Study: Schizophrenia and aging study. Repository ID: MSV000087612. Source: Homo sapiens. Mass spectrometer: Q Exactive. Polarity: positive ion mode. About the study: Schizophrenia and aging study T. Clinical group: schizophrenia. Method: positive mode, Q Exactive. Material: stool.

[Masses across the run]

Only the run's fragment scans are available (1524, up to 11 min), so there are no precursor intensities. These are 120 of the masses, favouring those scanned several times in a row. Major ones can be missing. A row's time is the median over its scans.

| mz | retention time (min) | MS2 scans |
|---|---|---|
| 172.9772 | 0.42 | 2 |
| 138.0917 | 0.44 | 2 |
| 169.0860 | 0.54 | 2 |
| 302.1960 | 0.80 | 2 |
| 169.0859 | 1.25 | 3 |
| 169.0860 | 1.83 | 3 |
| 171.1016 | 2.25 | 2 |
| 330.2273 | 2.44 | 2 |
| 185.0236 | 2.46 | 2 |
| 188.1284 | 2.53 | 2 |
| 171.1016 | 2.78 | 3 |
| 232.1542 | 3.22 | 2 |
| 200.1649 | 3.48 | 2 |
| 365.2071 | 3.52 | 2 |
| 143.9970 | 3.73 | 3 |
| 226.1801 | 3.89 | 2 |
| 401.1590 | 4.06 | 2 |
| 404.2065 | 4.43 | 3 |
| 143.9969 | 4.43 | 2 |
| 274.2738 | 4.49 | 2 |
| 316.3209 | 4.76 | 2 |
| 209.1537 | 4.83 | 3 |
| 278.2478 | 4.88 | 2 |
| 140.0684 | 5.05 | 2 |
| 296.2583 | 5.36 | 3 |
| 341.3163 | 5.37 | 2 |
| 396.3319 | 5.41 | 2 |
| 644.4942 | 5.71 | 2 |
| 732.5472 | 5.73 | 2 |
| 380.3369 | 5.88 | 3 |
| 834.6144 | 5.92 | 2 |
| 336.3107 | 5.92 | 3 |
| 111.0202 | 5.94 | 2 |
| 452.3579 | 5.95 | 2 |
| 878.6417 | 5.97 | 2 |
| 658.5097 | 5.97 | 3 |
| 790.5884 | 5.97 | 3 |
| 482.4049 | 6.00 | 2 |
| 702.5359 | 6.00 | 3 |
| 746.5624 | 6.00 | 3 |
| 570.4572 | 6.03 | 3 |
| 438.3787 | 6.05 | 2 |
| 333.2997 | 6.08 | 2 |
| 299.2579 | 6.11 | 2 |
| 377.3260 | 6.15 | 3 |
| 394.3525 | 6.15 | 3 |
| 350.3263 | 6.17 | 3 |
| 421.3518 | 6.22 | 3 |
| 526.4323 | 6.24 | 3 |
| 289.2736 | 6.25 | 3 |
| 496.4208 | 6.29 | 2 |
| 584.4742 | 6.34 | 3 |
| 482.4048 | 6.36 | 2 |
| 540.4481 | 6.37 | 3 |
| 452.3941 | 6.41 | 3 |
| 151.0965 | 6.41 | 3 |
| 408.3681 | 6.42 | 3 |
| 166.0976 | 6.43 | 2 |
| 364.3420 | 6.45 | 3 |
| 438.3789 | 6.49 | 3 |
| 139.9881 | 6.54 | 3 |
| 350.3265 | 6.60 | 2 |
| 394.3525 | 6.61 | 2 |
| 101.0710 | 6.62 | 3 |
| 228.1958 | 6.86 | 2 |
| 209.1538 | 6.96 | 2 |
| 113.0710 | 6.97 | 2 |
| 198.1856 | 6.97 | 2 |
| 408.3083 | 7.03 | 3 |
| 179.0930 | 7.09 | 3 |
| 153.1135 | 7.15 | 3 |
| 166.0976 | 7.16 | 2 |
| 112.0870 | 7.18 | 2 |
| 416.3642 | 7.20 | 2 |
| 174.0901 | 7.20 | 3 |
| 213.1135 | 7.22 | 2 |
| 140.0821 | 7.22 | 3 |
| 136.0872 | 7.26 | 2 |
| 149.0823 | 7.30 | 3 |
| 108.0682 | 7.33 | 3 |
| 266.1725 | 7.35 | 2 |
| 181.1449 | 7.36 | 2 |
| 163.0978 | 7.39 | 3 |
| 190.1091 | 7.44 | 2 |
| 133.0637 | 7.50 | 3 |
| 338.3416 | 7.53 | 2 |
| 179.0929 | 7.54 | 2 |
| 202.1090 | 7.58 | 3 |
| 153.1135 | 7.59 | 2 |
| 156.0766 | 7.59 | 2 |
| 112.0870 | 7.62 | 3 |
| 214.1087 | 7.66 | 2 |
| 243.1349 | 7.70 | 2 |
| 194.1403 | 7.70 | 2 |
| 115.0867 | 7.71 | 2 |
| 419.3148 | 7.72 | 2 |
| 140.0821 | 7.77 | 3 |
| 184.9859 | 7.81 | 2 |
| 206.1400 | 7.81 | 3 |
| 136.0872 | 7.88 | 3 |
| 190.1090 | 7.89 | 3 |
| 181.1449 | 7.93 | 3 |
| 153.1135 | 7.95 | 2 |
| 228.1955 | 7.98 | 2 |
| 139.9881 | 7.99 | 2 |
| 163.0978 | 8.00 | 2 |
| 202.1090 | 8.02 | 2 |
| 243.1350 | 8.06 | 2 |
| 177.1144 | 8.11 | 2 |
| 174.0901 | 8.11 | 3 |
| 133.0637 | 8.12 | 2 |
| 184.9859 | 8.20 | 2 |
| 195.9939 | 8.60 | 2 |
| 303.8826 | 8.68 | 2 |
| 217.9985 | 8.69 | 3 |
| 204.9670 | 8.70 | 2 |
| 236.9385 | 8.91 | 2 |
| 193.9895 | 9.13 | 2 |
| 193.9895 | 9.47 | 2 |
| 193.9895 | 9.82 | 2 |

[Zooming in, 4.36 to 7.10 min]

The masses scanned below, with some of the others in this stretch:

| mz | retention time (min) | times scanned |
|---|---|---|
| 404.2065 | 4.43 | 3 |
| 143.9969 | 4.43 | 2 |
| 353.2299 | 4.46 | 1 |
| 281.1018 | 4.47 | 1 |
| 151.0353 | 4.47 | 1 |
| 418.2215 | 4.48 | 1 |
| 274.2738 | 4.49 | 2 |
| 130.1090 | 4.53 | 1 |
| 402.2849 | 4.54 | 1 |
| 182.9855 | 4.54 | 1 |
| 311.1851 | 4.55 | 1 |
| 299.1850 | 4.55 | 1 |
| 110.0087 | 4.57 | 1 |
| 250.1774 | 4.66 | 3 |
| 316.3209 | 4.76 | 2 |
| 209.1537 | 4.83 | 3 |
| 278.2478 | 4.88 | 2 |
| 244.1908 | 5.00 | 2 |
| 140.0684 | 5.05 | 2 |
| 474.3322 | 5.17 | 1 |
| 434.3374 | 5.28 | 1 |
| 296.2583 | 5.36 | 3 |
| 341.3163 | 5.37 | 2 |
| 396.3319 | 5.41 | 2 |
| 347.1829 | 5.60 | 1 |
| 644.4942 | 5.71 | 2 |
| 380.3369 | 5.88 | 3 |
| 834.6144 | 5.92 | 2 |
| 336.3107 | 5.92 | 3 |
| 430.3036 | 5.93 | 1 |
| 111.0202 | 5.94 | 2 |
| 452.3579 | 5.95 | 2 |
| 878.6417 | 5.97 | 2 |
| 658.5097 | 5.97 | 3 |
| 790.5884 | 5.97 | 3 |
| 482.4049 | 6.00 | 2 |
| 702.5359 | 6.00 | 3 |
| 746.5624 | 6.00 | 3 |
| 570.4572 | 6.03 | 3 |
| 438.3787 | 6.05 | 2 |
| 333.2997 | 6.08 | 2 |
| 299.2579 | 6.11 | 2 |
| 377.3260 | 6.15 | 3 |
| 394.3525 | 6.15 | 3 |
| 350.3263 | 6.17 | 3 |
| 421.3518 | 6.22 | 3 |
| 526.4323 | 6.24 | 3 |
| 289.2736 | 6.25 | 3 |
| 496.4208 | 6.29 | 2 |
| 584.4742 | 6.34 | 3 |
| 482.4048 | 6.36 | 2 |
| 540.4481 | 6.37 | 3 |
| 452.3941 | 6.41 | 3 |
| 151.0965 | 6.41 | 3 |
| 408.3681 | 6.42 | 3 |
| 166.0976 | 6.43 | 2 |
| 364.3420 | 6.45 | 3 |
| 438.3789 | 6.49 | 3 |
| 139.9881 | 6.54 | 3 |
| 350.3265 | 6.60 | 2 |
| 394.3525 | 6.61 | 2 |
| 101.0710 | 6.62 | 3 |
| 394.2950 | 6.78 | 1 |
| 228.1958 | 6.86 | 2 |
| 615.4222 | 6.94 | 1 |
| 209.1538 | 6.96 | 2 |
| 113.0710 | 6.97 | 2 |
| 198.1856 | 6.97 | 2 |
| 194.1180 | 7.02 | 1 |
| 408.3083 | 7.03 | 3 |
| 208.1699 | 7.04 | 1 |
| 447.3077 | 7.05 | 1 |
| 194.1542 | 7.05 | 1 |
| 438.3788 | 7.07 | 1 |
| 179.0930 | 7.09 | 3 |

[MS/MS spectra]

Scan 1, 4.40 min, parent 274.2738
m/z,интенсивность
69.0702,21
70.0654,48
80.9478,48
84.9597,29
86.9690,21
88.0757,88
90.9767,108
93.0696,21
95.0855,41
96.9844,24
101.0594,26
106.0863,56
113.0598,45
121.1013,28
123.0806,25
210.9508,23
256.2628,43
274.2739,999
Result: Composition C16H36NO2+; not identified further. Likely class: Fatty Acyls.
Peak formulas, by exact mass:
  274.2739 = precursor
  256.2628 = C16H34NO+ loss of H2O
  121.1013 = C9H13+
  101.0594 = C5H9O2+
  95.0855 = C7H11+
  93.0696 = C7H9+
  69.0702 = C5H9+

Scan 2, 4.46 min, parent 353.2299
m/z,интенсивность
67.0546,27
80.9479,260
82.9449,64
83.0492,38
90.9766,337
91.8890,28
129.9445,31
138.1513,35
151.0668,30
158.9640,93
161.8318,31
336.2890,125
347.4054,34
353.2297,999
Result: Best ion formula, uncertain: C18H34NaO5+. A better scan would help confirm this.

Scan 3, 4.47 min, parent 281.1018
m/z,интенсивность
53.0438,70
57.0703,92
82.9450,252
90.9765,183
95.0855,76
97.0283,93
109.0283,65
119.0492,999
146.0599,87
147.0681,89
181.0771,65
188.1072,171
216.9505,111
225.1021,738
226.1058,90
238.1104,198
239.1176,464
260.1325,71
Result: Best ion formula, uncertain: C14H17O6+.

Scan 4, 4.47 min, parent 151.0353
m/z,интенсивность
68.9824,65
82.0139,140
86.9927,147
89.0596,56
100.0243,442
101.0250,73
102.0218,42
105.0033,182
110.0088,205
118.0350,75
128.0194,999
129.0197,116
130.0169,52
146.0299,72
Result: Reads as magnesium adduct ion (MgC5H7N2O2+).

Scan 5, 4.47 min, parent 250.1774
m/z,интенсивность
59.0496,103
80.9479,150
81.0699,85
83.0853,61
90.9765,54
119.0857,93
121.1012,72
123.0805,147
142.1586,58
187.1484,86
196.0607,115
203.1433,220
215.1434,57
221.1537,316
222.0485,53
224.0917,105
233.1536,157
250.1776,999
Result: Composition C13H25NNaO2+; not identified further. This ion alone may not settle the call.

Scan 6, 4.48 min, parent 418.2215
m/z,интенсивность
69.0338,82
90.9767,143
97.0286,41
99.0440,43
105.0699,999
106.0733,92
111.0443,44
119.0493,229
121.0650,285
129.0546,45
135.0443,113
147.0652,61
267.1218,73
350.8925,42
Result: Best ion formula, uncertain: C23H32NO6+.
Peak formulas, by exact mass:
  147.0652 = C6H11O4+
  135.0443 = C8H7O2+
  129.0546 = C6H9O3+
  121.0650 = C8H9O+
  119.0493 = C8H7O+
  111.0443 = C6H7O2+
  105.0699 = C8H9+
  99.0440 = C5H7O2+
  97.0286 = C5H5O2+
  69.0338 = C4H5O+
Chance of each structure for C23H28O6 [M+NH4]+:
  Cc1ccc(C2OC(C(O)CO)C3OC(c4ccc(C)cc4)OC(C)C3O2)cc1 (in silico) 8%
  Cc1ccc(C2COC3COC(c4ccc(C)cc4)OC3C(C(O)CO)O2)cc1 4%
  Cc1ccc(C2OC3COC(c4ccc(C)c(C)c4)OC3C(C(O)CO)O2)cc1 4%
  something else 84%

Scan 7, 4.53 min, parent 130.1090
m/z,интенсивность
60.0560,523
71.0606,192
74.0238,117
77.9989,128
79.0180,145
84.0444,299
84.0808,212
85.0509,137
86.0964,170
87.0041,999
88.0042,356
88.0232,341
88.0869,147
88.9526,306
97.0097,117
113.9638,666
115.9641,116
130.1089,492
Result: Ion C4H12N5+, likely [M+H]+ of C4H11N5; structure open. Much of the strong signal is not assigned to this ion.

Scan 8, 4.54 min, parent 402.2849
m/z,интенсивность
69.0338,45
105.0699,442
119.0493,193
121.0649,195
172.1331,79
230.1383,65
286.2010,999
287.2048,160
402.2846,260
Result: Best ion formula, uncertain: C21H40NO6+.
Peak formulas, by exact mass:
  402.2846 = precursor
  286.2010 = C15H28NO4+ loss of C6H12O2
  230.1383 = C11H20NO4+ loss of C10H20O2
  172.1331 = C9H18NO2+
  121.0649 = C8H9O+
  119.0493 = C8H7O+
  105.0699 = C8H9+
  69.0338 = C4H5O+
Chance of each structure for C21H39NO6 [M+H]+:
  butyl 3-[bis(3-butoxy-3-oxopropyl)amino]propanoate, CCCCOC(=O)CCN(CCC(=O)OCCCC)CCC(=O)OCCCC 41%
  CC(C)COC(=O)CCN(CCC(=O)OCC(C)C)CCC(=O)OCC(C)C 4%
  something else 55%

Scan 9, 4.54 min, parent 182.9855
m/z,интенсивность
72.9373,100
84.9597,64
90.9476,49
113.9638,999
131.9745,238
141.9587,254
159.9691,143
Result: Likely inorganic or metal-containing ion.

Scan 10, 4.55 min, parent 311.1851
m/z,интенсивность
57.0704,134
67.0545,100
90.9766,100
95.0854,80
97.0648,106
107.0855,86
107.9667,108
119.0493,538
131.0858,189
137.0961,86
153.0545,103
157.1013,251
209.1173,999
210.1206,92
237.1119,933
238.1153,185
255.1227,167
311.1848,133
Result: Best ion formula, uncertain: C17H27O5+. A better scan would help confirm this.
Peak formulas, by exact mass:
  311.1848 = precursor
  255.1227 = C13H19O5+ loss of C4H8
  237.1119 = C13H17O4+ loss of C4H10O
  209.1173 = C12H17O3+ loss of C5H10O2
  157.1013 = C12H13+
  153.0545 = C8H9O3+ loss of C9H18O2
  137.0961 = C9H13O+ loss of C8H14O4
  131.0858 = C10H11+ loss of C7H16O5
  119.0493 = C8H7O+ loss of C9H20O4
  107.0855 = C8H11+
  97.0648 = C6H9O+
  95.0854 = C7H11+
  67.0545 = C5H7+
  57.0704 = C4H9+

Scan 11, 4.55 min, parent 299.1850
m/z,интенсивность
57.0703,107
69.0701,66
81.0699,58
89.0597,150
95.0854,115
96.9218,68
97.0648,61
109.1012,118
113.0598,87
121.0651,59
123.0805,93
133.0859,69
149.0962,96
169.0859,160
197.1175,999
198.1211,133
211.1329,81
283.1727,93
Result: Ion C16H27O5+, likely [M+H]+ of C16H26O5; structure open.
Peak formulas, by exact mass:
  211.1329 = C12H19O3+ loss of C4H8O2
  197.1175 = C11H17O3+ loss of C5H10O2
  169.0859 = C9H13O3+ loss of C7H14O2
  149.0962 = C10H13O+ loss of C6H14O4
  133.0859 = C6H13O3+ loss of C10H14O2
  123.0805 = C8H11O+ loss of C8H16O4
  121.0651 = C8H9O+ loss of C8H18O4
  113.0598 = C6H9O2+ loss of C10H18O3
  109.1012 = C8H13+ loss of C8H14O5
  97.0648 = C6H9O+
  95.0854 = C7H11+
  89.0597 = C4H9O2+
  81.0699 = C6H9+
  69.0701 = C5H9+
  57.0703 = C4H9+

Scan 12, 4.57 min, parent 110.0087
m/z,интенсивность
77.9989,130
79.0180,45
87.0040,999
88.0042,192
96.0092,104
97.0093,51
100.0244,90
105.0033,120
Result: Reads as magnesium adduct ion (MgC3H4NO2+).

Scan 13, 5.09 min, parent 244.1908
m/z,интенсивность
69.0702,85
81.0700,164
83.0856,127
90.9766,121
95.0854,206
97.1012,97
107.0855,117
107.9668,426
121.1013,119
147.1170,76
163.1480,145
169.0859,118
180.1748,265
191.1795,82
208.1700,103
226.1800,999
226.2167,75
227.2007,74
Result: [M+H]+ of C13H25NO3; a weak lead is N-Undecanoylglycine, CCCCCCCCCCC(=O)NCC(=O)O or something close to it. Likely class: Carboxylic acids and derivatives.
Peak formulas, by exact mass:
  226.1800 = C13H24NO2+ loss of H2O
  208.1700 = C13H22NO+ loss of 2 H2O
  180.1748 = C12H22N+ loss of CH2O2 + H2O
  163.1480 = C12H19+
  147.1170 = C11H15+
  121.1013 = C9H13+
  107.0855 = C8H11+
  97.1012 = C7H13+ loss of C6H13NO3
  95.0854 = C7H11+ loss of C6H15NO3
  83.0856 = C6H11+ loss of C7H15NO3
  81.0700 = C6H9+ loss of C7H17NO3
  69.0702 = C5H9+ loss of C8H17NO3

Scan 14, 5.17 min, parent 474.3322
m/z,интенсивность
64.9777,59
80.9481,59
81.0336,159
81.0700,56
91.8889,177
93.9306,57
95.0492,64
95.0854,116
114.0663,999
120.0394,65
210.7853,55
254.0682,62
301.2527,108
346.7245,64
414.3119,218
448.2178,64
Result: Best ion formula, uncertain: C27H44N3O4+.
Peak formulas, by exact mass:
  414.3119 = C25H40N3O2+ loss of C2H4O2
  301.2527 = C21H33O+ loss of C6H11N3O3
  114.0663 = C4H8N3O+
  95.0854 = C7H11+
  95.0492 = C6H7O+
  81.0700 = C6H9+
  81.0336 = C5H5O+

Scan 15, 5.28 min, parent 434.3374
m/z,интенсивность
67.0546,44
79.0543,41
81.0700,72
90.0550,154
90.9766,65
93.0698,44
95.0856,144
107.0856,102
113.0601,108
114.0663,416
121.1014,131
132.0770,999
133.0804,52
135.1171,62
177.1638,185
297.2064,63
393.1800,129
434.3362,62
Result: Tentative formulas, best first: C25H44N3O3+, score 0.66. If right, neutral C25H43N3O3, [M+H]+. If C25H44N3O3+: peaks explained: 177.1638 C13H21+, 135.1171 C10H15+, 132.0770 C4H10N3O2+, 121.1014 C9H13+, 114.0663 C4H8N3O+, 113.0601 C6H9O2+, 107.0856 C8H11+, 95.0856 C7H11+, 93.0698 C7H9+, 90.0550 C3H8NO2+, 81.0700 C6H9+, 79.0543 C6H7+, 67.0546 C5H7+. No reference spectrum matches.

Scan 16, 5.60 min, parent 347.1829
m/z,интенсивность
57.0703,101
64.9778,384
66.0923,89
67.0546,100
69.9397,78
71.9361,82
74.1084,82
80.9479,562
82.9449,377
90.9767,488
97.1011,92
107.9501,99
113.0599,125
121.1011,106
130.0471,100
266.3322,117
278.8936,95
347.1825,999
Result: Small ions: 121.1011 C9H13+, 113.0599 C6H9O2+, 97.1011 C7H13+, 67.0546 C5H7+, 57.0703 C4H9+. Formula: undetermined. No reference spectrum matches.

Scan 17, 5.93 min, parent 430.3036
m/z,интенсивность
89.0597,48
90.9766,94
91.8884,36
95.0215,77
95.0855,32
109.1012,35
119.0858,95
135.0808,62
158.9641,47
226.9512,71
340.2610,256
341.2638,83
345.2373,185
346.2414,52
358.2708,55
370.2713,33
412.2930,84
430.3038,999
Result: Neutral losses: H2O to 412.2930. Small ions: 135.0808 C9H11O+, 119.0858 C9H11+, 109.1012 C8H13+, 95.0855 C7H11+, 89.0597 C4H9O2+. Formula: undetermined. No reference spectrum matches.

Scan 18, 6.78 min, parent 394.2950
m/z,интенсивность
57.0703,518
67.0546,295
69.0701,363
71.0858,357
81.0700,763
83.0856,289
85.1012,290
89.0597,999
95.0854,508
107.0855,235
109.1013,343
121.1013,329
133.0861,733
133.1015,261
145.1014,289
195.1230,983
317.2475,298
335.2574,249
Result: Best ion formula, uncertain: C23H40NO4+.
Peak formulas, by exact mass:
  335.2574 = C21H35O3+ loss of C2H5NO
  317.2475 = C21H33O2+ loss of C2H7NO2
  145.1014 = C11H13+
  133.1015 = C10H13+
  121.1013 = C9H13+
  109.1013 = C8H13+
  107.0855 = C8H11+
  95.0854 = C7H11+
  85.1012 = C6H13+
  83.0856 = C6H11+
  81.0700 = C6H9+
  71.0858 = C5H11+
  69.0701 = C5H9+
  67.0546 = C5H7+
  57.0703 = C4H9+

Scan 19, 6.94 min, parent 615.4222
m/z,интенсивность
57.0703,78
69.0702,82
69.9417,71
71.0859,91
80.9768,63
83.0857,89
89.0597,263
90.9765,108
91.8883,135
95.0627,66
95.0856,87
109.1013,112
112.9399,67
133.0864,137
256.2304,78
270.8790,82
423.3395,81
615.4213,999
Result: Small ions: 133.0864 C6H13O3+, 109.1013 C8H13+, 95.0856 C7H11+, 89.0597 C4H9O2+, 83.0857 C6H11+, 71.0859 C5H11+, 69.0702 C5H9+, 57.0703 C4H9+. Formula: undetermined. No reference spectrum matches.

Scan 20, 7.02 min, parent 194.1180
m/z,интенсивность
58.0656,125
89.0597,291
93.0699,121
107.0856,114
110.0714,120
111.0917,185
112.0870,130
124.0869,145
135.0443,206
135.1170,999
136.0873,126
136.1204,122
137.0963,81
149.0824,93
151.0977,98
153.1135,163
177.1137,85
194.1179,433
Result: Ion C11H16NO2+, likely [M+H]+ of C11H15NO2; structure open. A better scan would help confirm this.
Peak formulas, by exact mass:
  194.1179 = precursor
  137.0963 = C9H13O+ loss of C2H3NO
  135.1170 = C10H15+ loss of CHNO2
  135.0443 = C8H7O2+ loss of C3H9N
  107.0856 = C8H11+ loss of C3H5NO2
  93.0699 = C7H9+ loss of C4H7NO2
  58.0656 = C3H8N+ loss of C8H8O2

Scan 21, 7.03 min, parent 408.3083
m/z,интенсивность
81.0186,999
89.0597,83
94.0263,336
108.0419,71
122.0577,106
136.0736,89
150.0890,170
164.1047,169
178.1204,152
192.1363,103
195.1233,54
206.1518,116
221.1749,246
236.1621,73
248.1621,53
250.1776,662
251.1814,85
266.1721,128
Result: Small ions: 89.0597 C4H9O2+. Formula: undetermined. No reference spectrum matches.

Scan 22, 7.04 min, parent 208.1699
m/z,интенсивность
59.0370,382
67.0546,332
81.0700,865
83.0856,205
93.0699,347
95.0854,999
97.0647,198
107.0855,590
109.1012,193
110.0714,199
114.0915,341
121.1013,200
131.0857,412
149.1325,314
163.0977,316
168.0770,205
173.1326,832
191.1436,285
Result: Best ion formula, uncertain: C13H22NO+.
Peak formulas, by exact mass:
  191.1436 = C13H19O+ loss of NH3
  173.1326 = C13H17+ loss of H2O + NH3
  149.1325 = C11H17+ loss of C2H5NO
  131.0857 = C10H11+
  121.1013 = C9H13+ loss of C4H9NO
  114.0915 = C6H12NO+ loss of C7H10
  109.1012 = C8H13+ loss of C5H9NO
  107.0855 = C8H11+ loss of C5H11NO
  97.0647 = C6H9O+ loss of C7H13N
  95.0854 = C7H11+ loss of C6H11NO
  93.0699 = C7H9+ loss of C6H13NO
  83.0856 = C6H11+ loss of C7H11NO
  81.0700 = C6H9+ loss of C7H13NO
  67.0546 = C5H7+ loss of C8H15NO

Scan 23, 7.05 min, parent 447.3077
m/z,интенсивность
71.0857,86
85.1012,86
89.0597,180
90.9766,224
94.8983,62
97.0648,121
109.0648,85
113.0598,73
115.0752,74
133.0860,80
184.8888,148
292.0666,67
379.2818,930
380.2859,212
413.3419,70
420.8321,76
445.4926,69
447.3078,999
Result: Ion C25H44NaO5+, likely [M+Na]+ of C25H44O5; structure open. This ion alone may not settle the call.
Peak formulas, by exact mass:
  447.3078 = precursor
  379.2818 = C21H40NaO4+ loss of C4H4O
  115.0752 = C6H11O2+
  113.0598 = C6H9O2+
  109.0648 = C7H9O+
  97.0648 = C6H9O+
  85.1012 = C6H13+
  71.0857 = C5H11+

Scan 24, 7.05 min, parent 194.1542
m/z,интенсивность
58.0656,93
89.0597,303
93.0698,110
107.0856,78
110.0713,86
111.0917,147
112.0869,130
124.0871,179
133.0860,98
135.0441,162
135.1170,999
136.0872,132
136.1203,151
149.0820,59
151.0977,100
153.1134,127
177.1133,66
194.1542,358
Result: Best ion formula, uncertain: C12H20NO+. A better scan would help confirm this.

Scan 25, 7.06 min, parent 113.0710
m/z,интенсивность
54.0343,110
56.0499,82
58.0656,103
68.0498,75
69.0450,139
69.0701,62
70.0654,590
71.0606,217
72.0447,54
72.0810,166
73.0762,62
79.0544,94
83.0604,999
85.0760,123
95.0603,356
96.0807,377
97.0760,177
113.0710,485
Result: Ion C5H9N2O+, likely [M+H]+ of C5H8N2O; structure open.
Peak formulas, by exact mass:
  113.0710 = precursor
  95.0603 = C5H7N2+ loss of H2O
  85.0760 = C4H9N2+ loss of CO
  83.0604 = C4H7N2+ loss of CH2O
  72.0447 = C3H6NO+ loss of C2H3N
  71.0606 = C3H7N2+ loss of C2H2O
  70.0654 = C4H8N+ loss of HNCO
  69.0450 = C3H5N2+ loss of C2H4O
  68.0498 = C4H6N+ loss of CH3NO
  58.0656 = C3H8N+ loss of C2HNO
  56.0499 = C3H6N+ loss of C2H3NO
  54.0343 = C3H4N+ loss of C2H5NO

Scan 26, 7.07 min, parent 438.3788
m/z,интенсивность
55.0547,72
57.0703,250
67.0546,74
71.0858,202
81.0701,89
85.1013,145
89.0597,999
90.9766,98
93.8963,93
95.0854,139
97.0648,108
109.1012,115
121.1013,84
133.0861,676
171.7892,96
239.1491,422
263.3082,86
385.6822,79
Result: Ion C23H52NO6+, likely [M+NH4]+ of C23H48O6; structure open. Likely class: Organooxygen compounds.
Peak formulas, by exact mass:
  239.1491 = C10H23O6+ loss of C13H29N
  121.1013 = C9H13+
  109.1012 = C8H13+
  97.0648 = C6H9O+
  95.0854 = C7H11+
  85.1013 = C6H13+
  81.0701 = C6H9+
  71.0858 = C5H11+
  67.0546 = C5H7+
  57.0703 = C4H9+
  55.0547 = C4H7+
Chance of each structure for C23H48O6 [M+NH4]+:
  2-[2-[2-[2-(2-tridecoxyethoxy)ethoxy]ethoxy]ethoxy]ethanol, CCCCCCCCCCCCCOCCOCCOCCOCCOCCO 13%
  CCCCCCCCCCCC(C)OCCOCCOCCOCCOCCO (in silico) 8%
  CCCCCCCC(CCCCC)OCCOCCOCCOCCOCCO 3%
  something else 76%

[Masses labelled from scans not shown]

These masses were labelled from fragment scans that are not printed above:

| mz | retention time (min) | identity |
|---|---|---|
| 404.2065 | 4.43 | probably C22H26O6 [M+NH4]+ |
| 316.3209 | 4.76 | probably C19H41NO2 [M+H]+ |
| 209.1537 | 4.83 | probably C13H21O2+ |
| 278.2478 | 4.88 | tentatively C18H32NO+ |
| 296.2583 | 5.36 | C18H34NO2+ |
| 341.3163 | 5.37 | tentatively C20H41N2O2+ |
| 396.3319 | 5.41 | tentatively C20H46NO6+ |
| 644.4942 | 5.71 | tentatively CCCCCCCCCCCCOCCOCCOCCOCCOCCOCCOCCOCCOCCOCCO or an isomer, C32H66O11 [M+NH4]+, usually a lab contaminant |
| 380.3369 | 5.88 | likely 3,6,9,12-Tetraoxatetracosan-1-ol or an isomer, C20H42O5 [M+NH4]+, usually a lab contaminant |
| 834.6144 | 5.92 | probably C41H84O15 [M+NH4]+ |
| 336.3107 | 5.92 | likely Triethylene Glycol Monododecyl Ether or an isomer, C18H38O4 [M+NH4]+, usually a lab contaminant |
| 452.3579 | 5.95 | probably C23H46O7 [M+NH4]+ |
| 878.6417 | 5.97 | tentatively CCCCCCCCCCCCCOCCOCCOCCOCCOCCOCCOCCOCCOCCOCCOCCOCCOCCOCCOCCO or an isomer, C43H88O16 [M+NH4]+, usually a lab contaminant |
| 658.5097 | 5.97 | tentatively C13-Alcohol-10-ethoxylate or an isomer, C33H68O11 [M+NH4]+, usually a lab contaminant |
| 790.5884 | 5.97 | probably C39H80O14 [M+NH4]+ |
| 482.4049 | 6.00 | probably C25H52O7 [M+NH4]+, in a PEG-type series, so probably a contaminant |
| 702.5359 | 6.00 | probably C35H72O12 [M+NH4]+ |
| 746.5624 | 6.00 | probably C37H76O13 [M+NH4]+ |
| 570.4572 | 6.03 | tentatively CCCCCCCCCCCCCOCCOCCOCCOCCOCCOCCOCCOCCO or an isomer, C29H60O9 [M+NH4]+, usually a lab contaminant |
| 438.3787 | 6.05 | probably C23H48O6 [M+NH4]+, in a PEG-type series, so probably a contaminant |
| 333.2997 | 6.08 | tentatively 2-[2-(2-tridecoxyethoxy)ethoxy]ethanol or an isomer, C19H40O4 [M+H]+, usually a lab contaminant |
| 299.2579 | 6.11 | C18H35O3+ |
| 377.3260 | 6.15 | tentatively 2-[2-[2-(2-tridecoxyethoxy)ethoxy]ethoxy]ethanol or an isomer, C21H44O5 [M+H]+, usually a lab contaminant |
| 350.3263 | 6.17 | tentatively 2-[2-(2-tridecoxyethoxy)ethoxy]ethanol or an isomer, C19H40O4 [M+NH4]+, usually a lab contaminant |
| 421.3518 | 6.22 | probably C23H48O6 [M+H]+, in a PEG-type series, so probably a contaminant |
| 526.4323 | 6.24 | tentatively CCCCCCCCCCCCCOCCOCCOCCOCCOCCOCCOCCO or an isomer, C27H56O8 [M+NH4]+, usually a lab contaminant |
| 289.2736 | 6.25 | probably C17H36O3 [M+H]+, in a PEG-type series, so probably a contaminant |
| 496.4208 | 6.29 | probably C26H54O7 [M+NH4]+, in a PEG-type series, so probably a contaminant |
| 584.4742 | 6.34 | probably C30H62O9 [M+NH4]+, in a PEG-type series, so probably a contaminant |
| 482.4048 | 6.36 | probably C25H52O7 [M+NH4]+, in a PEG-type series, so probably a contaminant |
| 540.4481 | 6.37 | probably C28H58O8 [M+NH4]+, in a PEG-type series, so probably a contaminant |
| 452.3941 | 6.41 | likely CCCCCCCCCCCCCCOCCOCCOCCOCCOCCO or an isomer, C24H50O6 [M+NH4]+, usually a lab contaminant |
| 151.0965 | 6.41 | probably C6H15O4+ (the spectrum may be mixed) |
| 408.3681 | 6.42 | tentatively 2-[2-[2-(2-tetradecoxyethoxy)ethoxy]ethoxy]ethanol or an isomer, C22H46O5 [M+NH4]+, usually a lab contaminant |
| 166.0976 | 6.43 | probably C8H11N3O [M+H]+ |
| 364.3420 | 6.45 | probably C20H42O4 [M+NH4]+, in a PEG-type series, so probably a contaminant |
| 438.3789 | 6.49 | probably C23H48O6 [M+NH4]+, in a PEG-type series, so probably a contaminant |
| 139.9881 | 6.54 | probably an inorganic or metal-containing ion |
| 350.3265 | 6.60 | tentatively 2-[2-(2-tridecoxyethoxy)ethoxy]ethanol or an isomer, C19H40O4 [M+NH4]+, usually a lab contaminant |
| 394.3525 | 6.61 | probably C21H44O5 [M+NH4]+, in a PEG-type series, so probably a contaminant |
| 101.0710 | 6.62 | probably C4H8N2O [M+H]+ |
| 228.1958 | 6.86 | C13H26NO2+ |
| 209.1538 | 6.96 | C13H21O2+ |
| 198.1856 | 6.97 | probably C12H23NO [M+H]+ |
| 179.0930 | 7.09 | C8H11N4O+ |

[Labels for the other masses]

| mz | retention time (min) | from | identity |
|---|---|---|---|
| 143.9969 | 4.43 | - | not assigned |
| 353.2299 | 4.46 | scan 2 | tentatively C18H34NaO5+ |
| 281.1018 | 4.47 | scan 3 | tentatively C14H17O6+ |
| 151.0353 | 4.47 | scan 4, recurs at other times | probably a magnesium adduct ion (perhaps background, or a peak's tail) |
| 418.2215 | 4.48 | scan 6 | tentatively C23H32NO6+ |
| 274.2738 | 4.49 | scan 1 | C16H36NO2+ |
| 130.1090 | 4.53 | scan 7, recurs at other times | probably C4H11N5 [M+H]+ (the spectrum may be mixed) (perhaps background, or a peak's tail) |
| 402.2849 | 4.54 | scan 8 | tentatively C21H40NO6+ |
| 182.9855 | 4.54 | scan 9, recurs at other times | probably an inorganic or metal-containing ion (perhaps background, or a peak's tail) |
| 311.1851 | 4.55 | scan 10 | tentatively C17H27O5+ |
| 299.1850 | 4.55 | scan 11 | probably C16H26O5 [M+H]+ |
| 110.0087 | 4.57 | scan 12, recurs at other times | probably a magnesium adduct ion (perhaps background, or a peak's tail) |
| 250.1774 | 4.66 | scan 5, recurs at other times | probably C13H25NNaO2+ (perhaps background, or a peak's tail) |
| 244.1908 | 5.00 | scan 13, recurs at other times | tentatively N-Undecanoylglycine or an isomer, C13H25NO3 [M+H]+ (perhaps background, or a peak's tail) |
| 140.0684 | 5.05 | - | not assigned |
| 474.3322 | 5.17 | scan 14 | tentatively C27H44N3O4+ |
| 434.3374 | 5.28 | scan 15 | not assigned |
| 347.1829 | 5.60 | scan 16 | not assigned |
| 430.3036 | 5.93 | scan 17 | not assigned |
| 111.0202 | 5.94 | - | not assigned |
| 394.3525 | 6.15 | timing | probably [M+NH4]+ of the molecule that gives 377.3260 (C21H44O5), usually a lab contaminant |
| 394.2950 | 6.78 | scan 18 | tentatively C23H40NO4+ |
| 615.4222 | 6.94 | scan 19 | not assigned |
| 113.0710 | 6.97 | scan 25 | probably C5H8N2O [M+H]+ |
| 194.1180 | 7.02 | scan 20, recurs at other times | probably C11H15NO2 [M+H]+ (perhaps background, or a peak's tail) |
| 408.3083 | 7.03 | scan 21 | not assigned |
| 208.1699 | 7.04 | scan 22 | tentatively C13H22NO+ |
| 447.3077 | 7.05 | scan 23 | probably C25H44O5 [M+Na]+ |
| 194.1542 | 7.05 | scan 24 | tentatively C12H20NO+ |
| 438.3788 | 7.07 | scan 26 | probably C23H48O6 [M+NH4]+ |

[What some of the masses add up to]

- At 6.15 min, 2 masses probably come from one molecule, tentatively 2-[2-[2-(2-tridecoxyethoxy)ethoxy]ethoxy]ethanol or an isomer (C21H44O5), usually a lab contaminant: 377.3260 [M+H]+ and 394.3525 [M+NH4]+.